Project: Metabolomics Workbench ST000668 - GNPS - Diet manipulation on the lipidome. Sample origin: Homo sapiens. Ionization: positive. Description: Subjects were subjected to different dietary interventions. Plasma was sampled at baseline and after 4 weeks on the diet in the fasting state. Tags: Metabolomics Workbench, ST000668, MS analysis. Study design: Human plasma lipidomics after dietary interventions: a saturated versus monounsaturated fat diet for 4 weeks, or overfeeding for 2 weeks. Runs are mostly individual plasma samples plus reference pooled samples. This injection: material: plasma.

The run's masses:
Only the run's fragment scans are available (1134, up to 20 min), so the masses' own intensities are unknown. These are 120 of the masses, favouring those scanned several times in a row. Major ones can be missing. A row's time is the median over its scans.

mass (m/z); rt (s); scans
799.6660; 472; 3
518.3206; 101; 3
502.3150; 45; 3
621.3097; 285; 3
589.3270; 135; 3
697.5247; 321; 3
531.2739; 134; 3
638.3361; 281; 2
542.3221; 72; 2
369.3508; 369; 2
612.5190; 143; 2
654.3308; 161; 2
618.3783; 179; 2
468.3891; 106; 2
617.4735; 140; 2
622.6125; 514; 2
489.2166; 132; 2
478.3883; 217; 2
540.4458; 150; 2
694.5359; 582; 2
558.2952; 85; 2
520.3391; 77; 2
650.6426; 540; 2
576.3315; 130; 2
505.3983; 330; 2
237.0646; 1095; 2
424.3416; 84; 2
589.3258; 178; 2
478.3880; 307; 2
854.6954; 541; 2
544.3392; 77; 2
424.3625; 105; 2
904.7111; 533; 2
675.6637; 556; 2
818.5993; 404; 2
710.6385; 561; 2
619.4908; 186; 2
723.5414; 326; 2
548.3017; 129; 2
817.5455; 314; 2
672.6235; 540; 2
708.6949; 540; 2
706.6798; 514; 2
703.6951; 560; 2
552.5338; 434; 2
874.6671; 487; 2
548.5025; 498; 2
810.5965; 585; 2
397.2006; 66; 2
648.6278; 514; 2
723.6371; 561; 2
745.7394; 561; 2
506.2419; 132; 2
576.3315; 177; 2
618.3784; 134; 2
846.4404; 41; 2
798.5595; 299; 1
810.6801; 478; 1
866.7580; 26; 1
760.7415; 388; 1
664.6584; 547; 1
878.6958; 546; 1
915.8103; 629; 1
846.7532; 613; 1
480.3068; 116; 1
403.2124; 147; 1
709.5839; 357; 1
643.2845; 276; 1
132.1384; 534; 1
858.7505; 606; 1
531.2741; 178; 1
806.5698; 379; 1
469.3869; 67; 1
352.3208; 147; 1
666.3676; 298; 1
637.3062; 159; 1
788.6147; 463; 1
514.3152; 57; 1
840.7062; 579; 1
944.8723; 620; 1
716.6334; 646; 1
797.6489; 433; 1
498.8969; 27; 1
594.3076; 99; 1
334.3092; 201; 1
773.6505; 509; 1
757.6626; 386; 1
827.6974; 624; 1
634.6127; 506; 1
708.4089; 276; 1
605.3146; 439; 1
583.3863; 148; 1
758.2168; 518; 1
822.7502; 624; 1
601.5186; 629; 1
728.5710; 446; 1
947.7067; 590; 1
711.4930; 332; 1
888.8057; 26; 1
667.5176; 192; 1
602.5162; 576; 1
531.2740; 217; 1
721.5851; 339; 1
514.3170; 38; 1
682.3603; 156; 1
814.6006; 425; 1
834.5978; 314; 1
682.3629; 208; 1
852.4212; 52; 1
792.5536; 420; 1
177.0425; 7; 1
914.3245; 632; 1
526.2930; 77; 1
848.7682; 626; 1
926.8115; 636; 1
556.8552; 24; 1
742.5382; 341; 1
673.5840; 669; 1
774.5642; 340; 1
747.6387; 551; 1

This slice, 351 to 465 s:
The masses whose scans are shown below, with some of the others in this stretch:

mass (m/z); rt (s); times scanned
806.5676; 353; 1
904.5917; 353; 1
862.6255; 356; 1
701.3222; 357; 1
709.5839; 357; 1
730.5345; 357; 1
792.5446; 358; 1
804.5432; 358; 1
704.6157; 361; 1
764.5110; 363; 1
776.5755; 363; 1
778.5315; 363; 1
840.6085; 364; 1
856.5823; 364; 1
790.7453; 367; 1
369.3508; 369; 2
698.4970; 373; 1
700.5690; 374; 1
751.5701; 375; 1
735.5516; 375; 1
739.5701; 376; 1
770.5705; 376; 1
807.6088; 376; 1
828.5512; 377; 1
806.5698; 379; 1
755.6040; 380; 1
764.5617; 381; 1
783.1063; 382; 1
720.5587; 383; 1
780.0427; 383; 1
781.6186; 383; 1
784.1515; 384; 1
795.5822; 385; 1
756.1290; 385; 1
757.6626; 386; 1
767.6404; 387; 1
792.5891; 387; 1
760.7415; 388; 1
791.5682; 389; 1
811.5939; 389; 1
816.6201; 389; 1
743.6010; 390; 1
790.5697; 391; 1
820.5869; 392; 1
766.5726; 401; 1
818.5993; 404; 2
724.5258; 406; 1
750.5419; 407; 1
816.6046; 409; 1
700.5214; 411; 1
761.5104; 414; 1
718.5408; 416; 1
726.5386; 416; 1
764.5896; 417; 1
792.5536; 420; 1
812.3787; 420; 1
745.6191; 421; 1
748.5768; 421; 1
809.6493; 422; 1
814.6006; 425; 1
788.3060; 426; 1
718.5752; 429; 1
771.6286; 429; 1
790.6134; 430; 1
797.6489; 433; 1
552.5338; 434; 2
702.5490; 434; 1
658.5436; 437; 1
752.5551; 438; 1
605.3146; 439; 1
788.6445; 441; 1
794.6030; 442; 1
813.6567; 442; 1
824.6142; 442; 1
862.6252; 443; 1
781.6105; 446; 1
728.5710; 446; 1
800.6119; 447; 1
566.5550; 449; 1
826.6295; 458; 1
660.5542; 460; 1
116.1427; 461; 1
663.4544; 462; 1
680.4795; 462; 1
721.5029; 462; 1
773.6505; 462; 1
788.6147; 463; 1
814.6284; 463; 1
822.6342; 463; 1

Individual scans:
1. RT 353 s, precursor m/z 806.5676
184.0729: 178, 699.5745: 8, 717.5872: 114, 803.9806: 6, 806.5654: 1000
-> Likely formula C46H80NO8P ([M+H]+, ion C46H81NO8P+). Likely class: Glycerophospholipids.

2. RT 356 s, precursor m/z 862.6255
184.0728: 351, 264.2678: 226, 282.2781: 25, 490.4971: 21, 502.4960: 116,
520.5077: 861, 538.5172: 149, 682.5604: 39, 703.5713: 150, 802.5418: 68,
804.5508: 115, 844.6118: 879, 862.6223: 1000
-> Precursor loses H2O to 844.6118, C12H20O10 to 538.5172. No confident formula. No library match.

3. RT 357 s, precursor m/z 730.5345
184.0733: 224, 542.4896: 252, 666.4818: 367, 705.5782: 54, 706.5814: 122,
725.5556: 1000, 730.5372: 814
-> Best ion formula, uncertain: C40H77NO8P+.

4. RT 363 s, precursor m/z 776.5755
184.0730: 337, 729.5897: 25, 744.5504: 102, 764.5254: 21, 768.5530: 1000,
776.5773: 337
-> Precursor loses CH4O to 744.5504. Best ion formula, uncertain: C42H83NO9P+. A better scan would help confirm this. Much of the strong signal is not assigned to this ion.

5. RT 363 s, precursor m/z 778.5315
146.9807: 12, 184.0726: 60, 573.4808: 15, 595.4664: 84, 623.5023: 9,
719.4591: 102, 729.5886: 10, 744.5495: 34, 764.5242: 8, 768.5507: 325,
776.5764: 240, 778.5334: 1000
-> Precursor loses C3H9N to 719.4591. Best ion formula, uncertain: C44H77NO8P+. A better scan would help confirm this.

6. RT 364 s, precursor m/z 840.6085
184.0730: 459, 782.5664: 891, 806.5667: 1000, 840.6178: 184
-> Tentatively the lipid PS O-41:4 (C47H86NO9P, [M+H]+).

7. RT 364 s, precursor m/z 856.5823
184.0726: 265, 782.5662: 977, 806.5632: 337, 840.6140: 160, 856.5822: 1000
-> Best ion formula, uncertain: C50H83NO8P+. A better scan would help confirm this.

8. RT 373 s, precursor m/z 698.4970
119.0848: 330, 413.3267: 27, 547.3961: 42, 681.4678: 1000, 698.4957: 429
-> Precursor loses NH3 to 681.4678. Best ion formula, uncertain: C42H68NO7+.
Candidates for C42H64O7 [M+NH4]+, with the chance of each:
- CCCCCCCCCCCCCCCCCC(=O)OCC(O)C1OC(c2ccc(C)c(C)c2)OC2COC(c3ccc(C)c(C)c3)OC21 0.14
- other 0.86

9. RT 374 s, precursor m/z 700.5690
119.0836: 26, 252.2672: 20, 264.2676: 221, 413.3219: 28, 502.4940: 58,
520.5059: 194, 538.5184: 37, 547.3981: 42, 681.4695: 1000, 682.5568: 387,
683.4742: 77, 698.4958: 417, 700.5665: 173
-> Precursor loses H2O to 682.5568, C6H12O6 to 520.5059. Composition C40H78NO8+; not identified further. Much of the strong signal is not assigned to this ion.

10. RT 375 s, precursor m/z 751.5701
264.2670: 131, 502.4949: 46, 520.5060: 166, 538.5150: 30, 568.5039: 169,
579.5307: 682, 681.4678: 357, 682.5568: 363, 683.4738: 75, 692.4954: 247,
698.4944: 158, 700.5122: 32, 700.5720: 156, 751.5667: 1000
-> Precursor loses C3H9N to 692.4954. Composition C41H81N2NaO6P+; not identified further.

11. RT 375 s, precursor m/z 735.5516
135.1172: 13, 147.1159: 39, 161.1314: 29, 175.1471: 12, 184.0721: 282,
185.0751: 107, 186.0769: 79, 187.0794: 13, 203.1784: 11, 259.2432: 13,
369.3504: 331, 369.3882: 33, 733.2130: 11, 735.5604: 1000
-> Low-mass fragments fit 161.1314 C12H17+, 147.1159 C11H15+. No confident formula. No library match.

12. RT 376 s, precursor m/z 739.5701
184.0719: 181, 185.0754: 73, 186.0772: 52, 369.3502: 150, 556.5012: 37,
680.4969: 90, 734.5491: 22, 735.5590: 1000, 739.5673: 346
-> Best ion formula, uncertain: C40H81N2NaO6P+. Much of the strong signal is not assigned to this ion.

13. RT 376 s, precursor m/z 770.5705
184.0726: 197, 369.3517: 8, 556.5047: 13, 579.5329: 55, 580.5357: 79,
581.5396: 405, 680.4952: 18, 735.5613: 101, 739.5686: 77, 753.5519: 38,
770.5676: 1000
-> Likely formula C43H80NO8P ([M+H]+, ion C43H81NO8P+). A better scan would help confirm this.

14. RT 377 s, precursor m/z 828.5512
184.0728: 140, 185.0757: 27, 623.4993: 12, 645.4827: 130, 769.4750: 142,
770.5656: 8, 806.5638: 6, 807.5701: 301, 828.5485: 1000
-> Precursor loses C3H9N to 769.4750. Best ion formula, uncertain: C46H80NNaO8P+.

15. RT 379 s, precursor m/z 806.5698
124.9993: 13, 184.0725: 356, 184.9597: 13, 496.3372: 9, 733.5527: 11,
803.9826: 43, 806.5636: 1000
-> Fragments are those of a phosphatidylcholine. Mass fits PC 38:6, C46H80NO8P, as [M+H]+.

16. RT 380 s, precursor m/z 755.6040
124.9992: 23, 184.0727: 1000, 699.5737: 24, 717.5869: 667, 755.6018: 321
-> Probably SM 38:3;O2, C43H83N2O6P, as [M+H]+.

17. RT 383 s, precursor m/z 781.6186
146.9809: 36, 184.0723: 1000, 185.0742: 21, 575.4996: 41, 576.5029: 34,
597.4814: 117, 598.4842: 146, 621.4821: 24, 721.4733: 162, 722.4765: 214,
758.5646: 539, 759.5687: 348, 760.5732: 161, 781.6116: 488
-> Tentatively the lipid SM 40:4;O2 (C45H85N2O6P, [M+H]+).

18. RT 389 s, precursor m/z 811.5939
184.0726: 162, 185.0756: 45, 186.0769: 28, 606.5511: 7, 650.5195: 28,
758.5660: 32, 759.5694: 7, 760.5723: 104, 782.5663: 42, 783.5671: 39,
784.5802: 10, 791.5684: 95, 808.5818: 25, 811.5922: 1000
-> Best ion formula, uncertain: C45H84N2O8P+.

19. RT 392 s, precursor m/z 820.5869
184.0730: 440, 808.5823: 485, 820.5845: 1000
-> Likely formula C47H82NO8P ([M+H]+, ion C47H83NO8P+). Likely class: Glycerophospholipids.

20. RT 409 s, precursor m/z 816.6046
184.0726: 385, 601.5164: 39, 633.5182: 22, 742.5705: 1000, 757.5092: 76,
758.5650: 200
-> Best ion formula, uncertain: C45H87NO9P+. A better scan would help confirm this.

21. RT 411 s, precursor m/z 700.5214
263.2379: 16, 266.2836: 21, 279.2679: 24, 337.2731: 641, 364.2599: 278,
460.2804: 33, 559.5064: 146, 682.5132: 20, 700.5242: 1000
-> Tentatively the lipid PE O-34:3 (C39H74NO7P, [M+H]+).

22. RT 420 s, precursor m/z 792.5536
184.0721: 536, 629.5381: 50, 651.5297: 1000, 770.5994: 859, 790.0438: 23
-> Composition C45H79NO8P+; not identified further.

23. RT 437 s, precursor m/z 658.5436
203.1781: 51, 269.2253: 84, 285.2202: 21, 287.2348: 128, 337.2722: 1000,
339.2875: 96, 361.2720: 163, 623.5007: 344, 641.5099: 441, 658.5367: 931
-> Best ion formula, uncertain: C41H72NO5+.

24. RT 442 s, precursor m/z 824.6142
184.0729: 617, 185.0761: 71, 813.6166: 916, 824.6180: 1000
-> Best ion formula, uncertain: C47H87NO8P+.

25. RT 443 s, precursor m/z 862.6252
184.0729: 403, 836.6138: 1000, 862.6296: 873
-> Best ion formula, uncertain: C50H89NO8P+. A better scan would help confirm this.

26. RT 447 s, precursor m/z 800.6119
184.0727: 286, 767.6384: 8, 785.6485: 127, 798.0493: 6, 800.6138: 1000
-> Likely formula C45H86NO8P ([M+H]+, ion C45H87NO8P+). Likely class: Glycerophospholipids.

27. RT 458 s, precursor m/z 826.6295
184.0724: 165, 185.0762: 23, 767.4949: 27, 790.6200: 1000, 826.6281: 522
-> Best ion formula, uncertain: C47H89NO8P+.

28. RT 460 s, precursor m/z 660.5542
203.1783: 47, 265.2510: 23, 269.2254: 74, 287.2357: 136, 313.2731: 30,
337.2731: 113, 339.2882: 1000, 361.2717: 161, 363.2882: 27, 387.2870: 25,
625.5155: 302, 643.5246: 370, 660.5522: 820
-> DG 18:1_20:4, C41H70O5, [M+NH4]+; diacylglycerol by its class-specific fragments.

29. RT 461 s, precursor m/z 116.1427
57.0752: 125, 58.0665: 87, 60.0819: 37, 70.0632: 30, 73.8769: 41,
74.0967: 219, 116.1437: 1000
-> Precursor loses C3H6 to 74.0967. Best ion formula, uncertain: C7H18N+.

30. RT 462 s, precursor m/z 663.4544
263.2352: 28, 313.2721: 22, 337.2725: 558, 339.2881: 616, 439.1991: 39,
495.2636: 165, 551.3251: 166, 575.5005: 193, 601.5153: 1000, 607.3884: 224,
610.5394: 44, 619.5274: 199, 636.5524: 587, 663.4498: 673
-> Likely formula C42H63O4P ([M+H]+, ion C42H64O4P+).

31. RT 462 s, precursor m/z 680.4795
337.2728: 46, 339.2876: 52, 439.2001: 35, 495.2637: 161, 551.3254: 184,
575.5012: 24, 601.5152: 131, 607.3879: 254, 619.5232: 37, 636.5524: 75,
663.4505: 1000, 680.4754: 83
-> Comes out with scan 30, and the two masses fit one molecule, C42H63O4P, as [M+H]+ there and [M+NH4]+ here. Precursor loses NH3 to 663.4505. Likely Tris(2,4-di-tert-butylphenyl)phosphate, CC(C)(C)c1ccc(OP(=O)(Oc2ccc(C(C)(C)C)cc2C(C)(C)C)Oc2ccc(C(C)(C)C)cc2C(C)(C)C)c(C(C)(C)C)c1 (C42H63O4P, [M+NH4]+).
Candidates for C42H63O4P [M+NH4]+, with the chance of each:
- Tris(2,4-di-tert-butylphenyl)phosphate, CC(C)(C)c1ccc(OP(=O)(Oc2ccc(C(C)(C)C)cc2C(C)(C)C)Oc2ccc(C(C)(C)C)cc2C(C)(C)C)c(C(C)(C)C)c1 0.72
- tris(3,5-ditert-butylphenyl) phosphate, CC(C)(C)c1cc(OP(=O)(Oc2cc(C(C)(C)C)cc(C(C)(C)C)c2)Oc2cc(C(C)(C)C)cc(C(C)(C)C)c2)cc(C(C)(C)C)c1 0.04
- other 0.24

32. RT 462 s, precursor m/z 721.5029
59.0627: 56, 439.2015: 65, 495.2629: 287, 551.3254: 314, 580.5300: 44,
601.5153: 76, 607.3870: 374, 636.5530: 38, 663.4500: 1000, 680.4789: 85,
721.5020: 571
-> Formula candidates: C37H75N2O7P2+ 0.08. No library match.

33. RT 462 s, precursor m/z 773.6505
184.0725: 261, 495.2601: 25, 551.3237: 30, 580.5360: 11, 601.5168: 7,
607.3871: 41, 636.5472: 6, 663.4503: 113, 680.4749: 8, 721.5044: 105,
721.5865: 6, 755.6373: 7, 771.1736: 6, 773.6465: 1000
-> Fragments are those of a sphingomyelin. Mass fits SM 39:1;O2, C44H89N2O6P, as [M+H]+.

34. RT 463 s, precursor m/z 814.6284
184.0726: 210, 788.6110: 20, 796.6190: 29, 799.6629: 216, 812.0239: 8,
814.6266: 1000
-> Level 3: PC 38:2 | C46H88NO8P | [M+H]+.

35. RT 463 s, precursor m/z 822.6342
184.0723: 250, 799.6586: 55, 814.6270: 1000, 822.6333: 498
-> Best ion formula, uncertain: C48H89NO7P+. Much of the strong signal is not assigned to this ion.

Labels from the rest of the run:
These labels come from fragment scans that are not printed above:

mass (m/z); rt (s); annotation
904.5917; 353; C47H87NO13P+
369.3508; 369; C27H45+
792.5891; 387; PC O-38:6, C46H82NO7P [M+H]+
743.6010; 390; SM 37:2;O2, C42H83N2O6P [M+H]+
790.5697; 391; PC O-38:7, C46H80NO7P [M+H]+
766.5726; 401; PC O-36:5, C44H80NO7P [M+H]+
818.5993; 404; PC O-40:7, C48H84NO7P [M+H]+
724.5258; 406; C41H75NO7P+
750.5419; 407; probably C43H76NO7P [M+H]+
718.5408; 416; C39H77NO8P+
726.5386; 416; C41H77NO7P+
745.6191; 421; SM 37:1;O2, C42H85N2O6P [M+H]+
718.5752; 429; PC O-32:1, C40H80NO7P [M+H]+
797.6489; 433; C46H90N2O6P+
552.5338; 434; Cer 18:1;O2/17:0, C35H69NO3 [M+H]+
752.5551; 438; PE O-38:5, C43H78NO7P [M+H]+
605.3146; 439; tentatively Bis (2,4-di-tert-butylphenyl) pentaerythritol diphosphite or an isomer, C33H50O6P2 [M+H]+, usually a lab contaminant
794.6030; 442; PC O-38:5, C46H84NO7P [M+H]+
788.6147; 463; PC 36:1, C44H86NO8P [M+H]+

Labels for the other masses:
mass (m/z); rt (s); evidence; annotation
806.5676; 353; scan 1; probably C46H80NO8P [M+H]+
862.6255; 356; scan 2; unassigned
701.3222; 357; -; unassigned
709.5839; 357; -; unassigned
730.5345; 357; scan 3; tentatively C40H77NO8P+
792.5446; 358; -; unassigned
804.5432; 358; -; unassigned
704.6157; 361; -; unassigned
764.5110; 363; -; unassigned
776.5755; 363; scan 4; tentatively C42H83NO9P+ (the spectrum may be mixed)
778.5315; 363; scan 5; tentatively C44H77NO8P+
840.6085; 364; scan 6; tentatively PS O-41:4, C47H86NO9P [M+H]+
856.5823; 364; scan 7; tentatively C50H83NO8P+
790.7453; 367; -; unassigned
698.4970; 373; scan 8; tentatively C42H68NO7+
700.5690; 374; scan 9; probably C40H78NO8+ (the spectrum may be mixed)
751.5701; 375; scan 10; probably C41H81N2NaO6P+
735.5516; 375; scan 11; unassigned
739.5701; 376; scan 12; tentatively C40H81N2NaO6P+ (the spectrum may be mixed)
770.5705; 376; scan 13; probably C43H80NO8P [M+H]+
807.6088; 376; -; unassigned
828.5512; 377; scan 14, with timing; probably [M+Na]+ of the molecule that gives 806.5698 (PC 38:6)
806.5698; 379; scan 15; PC 38:6, C46H80NO8P [M+H]+
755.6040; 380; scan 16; likely SM 38:3;O2, C43H83N2O6P [M+H]+
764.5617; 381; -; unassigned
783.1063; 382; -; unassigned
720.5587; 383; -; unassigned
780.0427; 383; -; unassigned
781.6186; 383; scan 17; tentatively SM 40:4;O2, C45H85N2O6P [M+H]+
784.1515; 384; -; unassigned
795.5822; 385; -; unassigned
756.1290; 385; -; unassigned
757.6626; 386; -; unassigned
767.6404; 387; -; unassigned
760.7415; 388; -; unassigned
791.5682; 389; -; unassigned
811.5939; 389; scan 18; tentatively C45H84N2O8P+
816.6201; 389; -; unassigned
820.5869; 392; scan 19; probably C47H82NO8P [M+H]+
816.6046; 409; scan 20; tentatively C45H87NO9P+
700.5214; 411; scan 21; tentatively PE O-34:3, C39H74NO7P [M+H]+
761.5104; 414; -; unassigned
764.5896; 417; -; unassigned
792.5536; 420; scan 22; probably C45H79NO8P+
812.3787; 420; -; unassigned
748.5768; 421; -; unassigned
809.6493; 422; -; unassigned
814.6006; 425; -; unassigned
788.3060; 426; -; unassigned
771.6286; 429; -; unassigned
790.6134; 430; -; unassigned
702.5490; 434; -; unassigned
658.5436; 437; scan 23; tentatively C41H72NO5+
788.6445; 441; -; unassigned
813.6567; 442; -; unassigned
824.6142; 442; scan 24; tentatively C47H87NO8P+
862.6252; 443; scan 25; tentatively C50H89NO8P+
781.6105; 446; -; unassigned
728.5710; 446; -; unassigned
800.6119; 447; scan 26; probably C45H86NO8P [M+H]+
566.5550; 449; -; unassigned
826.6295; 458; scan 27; tentatively C47H89NO8P+
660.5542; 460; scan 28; DG 18:1_20:4, C41H70O5 [M+NH4]+
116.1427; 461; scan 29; tentatively C7H18N+
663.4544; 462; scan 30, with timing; probably [M+H]+ of the molecule that gives 680.4795 (likely Tris(2,4-di-tert-butylphenyl)phosphate), usually a lab contaminant
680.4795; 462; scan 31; likely Tris(2,4-di-tert-butylphenyl)phosphate, C42H63O4P [M+NH4]+, usually a lab contaminant
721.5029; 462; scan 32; unassigned
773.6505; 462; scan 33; SM 39:1;O2, C44H89N2O6P [M+H]+
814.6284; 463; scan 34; PC 38:2, C46H88NO8P [M+H]+
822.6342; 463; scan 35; tentatively C48H89NO7P+ (the spectrum may be mixed)

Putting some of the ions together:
- At 379 s, 2 masses probably come from one molecule, PC 38:6 (C46H80NO8P): 806.5698 [M+H]+ and 828.5512 [M+Na]+.
- At 462 s, 2 masses probably come from one molecule, likely Tris(2,4-di-tert-butylphenyl)phosphate (C42H63O4P), usually a lab contaminant: 680.4795 [M+NH4]+ and 663.4544 [M+H]+.